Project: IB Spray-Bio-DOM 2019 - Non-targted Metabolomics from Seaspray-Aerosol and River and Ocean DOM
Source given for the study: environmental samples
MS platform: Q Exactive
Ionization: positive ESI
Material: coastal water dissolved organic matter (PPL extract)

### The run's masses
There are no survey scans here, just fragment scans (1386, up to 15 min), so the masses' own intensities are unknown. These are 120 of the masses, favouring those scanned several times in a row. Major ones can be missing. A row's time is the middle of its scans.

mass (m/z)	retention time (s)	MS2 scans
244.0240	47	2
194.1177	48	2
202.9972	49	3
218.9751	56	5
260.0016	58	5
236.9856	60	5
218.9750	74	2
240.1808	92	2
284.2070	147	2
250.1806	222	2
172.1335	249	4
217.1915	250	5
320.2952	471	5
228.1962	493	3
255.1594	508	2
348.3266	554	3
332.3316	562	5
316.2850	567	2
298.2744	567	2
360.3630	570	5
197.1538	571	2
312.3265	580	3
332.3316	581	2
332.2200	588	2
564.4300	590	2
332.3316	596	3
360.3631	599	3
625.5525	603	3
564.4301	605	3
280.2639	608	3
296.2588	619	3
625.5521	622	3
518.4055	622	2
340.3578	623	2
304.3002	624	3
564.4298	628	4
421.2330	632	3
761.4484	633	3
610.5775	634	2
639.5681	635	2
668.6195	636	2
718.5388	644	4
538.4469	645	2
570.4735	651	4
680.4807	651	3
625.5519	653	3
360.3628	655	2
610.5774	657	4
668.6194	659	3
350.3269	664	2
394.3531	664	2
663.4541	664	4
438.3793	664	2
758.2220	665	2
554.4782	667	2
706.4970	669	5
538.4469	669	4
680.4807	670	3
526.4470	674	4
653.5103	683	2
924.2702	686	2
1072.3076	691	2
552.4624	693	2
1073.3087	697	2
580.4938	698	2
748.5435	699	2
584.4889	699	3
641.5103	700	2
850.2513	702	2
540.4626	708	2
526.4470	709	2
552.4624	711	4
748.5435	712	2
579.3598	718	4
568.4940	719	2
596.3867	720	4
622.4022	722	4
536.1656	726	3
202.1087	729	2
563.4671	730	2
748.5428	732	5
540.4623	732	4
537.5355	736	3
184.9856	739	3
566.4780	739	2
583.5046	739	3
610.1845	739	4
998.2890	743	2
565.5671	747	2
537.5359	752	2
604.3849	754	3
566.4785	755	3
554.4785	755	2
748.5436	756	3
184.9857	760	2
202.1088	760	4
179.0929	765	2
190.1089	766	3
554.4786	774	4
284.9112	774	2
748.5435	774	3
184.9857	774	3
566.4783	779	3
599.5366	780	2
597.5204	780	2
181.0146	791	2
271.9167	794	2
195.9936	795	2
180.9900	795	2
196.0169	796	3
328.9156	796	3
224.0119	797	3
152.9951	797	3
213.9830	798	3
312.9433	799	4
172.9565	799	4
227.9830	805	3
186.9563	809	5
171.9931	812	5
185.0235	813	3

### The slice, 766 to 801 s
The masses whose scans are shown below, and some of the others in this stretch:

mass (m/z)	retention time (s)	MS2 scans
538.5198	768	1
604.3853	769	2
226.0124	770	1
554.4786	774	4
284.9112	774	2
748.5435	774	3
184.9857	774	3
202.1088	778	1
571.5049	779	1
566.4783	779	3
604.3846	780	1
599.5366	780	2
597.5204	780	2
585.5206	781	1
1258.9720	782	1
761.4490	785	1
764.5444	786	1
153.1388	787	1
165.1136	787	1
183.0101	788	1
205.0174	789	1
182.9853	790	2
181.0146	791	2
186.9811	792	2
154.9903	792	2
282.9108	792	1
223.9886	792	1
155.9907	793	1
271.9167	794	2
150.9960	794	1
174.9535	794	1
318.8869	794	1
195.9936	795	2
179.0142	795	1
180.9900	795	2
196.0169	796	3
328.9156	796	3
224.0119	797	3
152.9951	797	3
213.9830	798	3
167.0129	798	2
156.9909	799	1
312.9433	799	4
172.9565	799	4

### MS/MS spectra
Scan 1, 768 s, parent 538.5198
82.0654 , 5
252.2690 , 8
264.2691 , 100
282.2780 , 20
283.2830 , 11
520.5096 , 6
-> The fragments point to ceramide: Cer 18:1;O2/16:0, C34H67NO3, [M+H]+.
Peaks:
m/z 520.5096 C34H66NO2+
m/z 264.2691 C18H34N+
m/z 252.2690 C17H34N+
m/z 82.0654 C5H8N+

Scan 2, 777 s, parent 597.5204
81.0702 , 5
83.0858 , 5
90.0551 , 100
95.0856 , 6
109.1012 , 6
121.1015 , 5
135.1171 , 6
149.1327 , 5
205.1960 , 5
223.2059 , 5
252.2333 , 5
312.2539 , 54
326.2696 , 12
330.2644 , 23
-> Composition C35H69N2O5+; not identified further. Likely class: Carboxylic acids and derivatives.
Peaks:
m/z 330.2644 C18H36NO4+
m/z 326.2696 C19H36NO3+
m/z 312.2539 C18H34NO3+
m/z 252.2333 C16H30NO+
m/z 223.2059 C15H27O+
m/z 205.1960 C15H25+
m/z 149.1327 C11H17+
m/z 135.1171 C10H15+
m/z 121.1015 C9H13+
m/z 109.1012 C8H13+
m/z 95.0856 C7H11+
m/z 90.0551 C3H8NO2+
m/z 83.0858 C6H11+
m/z 81.0702 C6H9+

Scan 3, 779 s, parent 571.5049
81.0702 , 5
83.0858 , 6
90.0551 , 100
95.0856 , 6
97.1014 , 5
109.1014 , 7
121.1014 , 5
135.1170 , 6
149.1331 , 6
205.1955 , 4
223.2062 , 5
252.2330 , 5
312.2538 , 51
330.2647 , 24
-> Ion formula probably C33H67N2O5+. This ion alone may not settle the call.
Peaks:
m/z 330.2647 C18H36NO4+
m/z 312.2538 C18H34NO3+
m/z 252.2330 C16H30NO+
m/z 223.2062 C15H27O+
m/z 205.1955 C15H25+
m/z 149.1331 C11H17+
m/z 135.1170 C10H15+
m/z 121.1014 C9H13+
m/z 109.1014 C8H13+
m/z 97.1014 C7H13+
m/z 95.0856 C7H11+
m/z 90.0551 C3H8NO2+
m/z 83.0858 C6H11+
m/z 81.0702 C6H9+

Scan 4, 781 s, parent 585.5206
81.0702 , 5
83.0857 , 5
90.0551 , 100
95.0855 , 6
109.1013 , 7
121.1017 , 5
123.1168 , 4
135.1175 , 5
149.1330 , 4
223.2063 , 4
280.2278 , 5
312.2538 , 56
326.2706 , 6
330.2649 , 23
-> [M+NH4]+ of C34H65NO5; a weak lead is CCCCCCCCCCCCCC(CC(=O)NCC(=O)O)OC(=O)CCCCCCCCCCCCC(C)C or something close to it. Likely class: Carboxylic acids and derivatives.
Peaks:
m/z 330.2649 C18H36NO4+
m/z 326.2706 C19H36NO3+
m/z 312.2538 C18H34NO3+
m/z 280.2278 C17H30NO2+
m/z 223.2063 C15H27O+
m/z 149.1330 C11H17+
m/z 135.1175 C10H15+
m/z 123.1168 C9H15+
m/z 121.1017 C9H13+
m/z 109.1013 C8H13+
m/z 95.0855 C7H11+
m/z 90.0551 C3H8NO2+
m/z 83.0857 C6H11+
m/z 81.0702 C6H9+

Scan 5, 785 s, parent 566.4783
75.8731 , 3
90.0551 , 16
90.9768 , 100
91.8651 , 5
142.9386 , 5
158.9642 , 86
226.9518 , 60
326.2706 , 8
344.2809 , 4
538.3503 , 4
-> Composition C34H64NO5+; not identified further. A better scan would help confirm this. Some main peaks are unassigned, so the spectrum may be mixed.

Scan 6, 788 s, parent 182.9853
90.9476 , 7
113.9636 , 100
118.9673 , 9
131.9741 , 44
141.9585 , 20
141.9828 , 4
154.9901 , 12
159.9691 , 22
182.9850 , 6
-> Likely inorganic or metal-containing ion.

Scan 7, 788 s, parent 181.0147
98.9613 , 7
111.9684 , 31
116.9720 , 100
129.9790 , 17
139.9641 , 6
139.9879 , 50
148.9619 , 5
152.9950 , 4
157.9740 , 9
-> Likely inorganic or metal-containing ion.

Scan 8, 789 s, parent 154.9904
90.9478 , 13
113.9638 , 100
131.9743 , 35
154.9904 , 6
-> Likely inorganic or metal-containing ion.

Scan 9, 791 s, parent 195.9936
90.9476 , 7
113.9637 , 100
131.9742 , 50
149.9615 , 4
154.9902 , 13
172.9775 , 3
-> Likely inorganic or metal-containing ion.

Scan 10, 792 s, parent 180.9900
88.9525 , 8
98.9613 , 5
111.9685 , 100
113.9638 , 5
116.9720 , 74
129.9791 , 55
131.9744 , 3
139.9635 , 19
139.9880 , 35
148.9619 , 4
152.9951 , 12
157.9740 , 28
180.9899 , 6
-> Likely inorganic or metal-containing ion.

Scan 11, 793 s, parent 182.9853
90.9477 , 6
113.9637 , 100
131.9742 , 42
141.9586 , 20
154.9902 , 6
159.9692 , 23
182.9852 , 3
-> Likely inorganic or metal-containing ion.

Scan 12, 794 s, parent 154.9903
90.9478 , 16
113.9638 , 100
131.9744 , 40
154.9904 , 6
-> Likely inorganic or metal-containing ion.

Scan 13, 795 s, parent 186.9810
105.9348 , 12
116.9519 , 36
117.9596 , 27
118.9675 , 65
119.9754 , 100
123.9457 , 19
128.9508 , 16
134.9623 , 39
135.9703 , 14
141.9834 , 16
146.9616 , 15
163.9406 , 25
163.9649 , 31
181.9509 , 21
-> Likely inorganic or metal-containing ion.

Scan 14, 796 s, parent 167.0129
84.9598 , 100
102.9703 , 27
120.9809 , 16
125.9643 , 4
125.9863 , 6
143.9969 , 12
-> Likely inorganic or metal-containing ion.

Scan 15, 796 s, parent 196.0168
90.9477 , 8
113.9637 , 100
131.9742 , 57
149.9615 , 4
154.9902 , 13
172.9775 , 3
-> Likely inorganic or metal-containing ion.

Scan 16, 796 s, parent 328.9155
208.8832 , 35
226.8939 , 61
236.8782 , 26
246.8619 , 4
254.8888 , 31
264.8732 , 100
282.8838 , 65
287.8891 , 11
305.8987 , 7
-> Likely inorganic or metal-containing ion.

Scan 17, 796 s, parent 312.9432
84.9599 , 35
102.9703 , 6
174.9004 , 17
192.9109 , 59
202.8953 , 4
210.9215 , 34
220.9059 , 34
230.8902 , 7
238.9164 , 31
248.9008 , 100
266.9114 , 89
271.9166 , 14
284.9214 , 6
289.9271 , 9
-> Likely inorganic or metal-containing ion.

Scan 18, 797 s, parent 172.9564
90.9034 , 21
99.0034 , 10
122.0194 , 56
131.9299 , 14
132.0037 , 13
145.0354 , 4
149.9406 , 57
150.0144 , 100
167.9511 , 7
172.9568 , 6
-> Reads as iron adduct ion (FeC4H6N2Cl+). A better scan would help confirm this.

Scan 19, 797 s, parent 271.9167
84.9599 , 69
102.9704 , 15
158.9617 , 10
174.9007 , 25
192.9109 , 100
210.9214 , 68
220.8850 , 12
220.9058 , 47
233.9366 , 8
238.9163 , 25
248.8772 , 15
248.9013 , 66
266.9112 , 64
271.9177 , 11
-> Likely inorganic or metal-containing ion.

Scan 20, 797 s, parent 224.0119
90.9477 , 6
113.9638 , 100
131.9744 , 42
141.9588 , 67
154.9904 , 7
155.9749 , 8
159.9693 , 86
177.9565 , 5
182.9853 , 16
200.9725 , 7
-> Likely inorganic or metal-containing ion.

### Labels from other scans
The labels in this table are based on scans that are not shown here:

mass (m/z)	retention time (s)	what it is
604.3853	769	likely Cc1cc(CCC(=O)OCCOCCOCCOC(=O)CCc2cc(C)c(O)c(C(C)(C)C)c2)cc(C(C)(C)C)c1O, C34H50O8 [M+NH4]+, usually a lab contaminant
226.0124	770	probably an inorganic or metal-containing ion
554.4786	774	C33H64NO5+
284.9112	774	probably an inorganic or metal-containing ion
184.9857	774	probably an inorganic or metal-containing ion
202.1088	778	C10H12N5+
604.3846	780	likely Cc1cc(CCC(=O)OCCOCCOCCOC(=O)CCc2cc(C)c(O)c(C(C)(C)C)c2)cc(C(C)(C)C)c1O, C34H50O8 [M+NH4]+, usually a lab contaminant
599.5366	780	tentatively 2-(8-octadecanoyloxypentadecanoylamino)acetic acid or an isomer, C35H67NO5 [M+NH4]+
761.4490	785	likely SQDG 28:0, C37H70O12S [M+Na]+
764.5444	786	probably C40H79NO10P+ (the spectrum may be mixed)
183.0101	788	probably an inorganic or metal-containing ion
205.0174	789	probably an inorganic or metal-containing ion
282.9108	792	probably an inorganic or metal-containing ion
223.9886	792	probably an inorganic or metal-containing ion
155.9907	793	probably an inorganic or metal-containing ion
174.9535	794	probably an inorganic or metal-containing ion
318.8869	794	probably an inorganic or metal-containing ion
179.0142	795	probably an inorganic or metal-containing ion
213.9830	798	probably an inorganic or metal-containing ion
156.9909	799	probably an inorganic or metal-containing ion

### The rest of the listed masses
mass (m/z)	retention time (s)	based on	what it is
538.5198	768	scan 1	Cer 18:1;O2/16:0, C34H67NO3 [M+H]+
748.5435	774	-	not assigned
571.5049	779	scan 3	tentatively C33H67N2O5+
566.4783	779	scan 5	probably C34H64NO5+ (the spectrum may be mixed)
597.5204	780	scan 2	C35H69N2O5+
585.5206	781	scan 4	tentatively CCCCCCCCCCCCCC(CC(=O)NCC(=O)O)OC(=O)CCCCCCCCCCCCC(C)C or an isomer, C34H65NO5 [M+NH4]+
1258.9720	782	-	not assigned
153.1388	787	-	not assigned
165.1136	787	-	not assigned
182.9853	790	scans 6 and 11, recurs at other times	probably an inorganic or metal-containing ion (perhaps background, or a peak's tail)
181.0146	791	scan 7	probably an inorganic or metal-containing ion
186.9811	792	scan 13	probably an inorganic or metal-containing ion
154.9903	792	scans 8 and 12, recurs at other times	probably an inorganic or metal-containing ion (perhaps background, or a peak's tail)
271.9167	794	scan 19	probably an inorganic or metal-containing ion
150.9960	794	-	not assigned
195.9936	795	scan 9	probably an inorganic or metal-containing ion
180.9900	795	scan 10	probably an inorganic or metal-containing ion
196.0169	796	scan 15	probably an inorganic or metal-containing ion
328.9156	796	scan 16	probably an inorganic or metal-containing ion
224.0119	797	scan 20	probably an inorganic or metal-containing ion
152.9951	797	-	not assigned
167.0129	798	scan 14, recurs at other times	probably an inorganic or metal-containing ion (perhaps background, or a peak's tail)
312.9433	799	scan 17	probably an inorganic or metal-containing ion
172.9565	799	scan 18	probably an iron adduct ion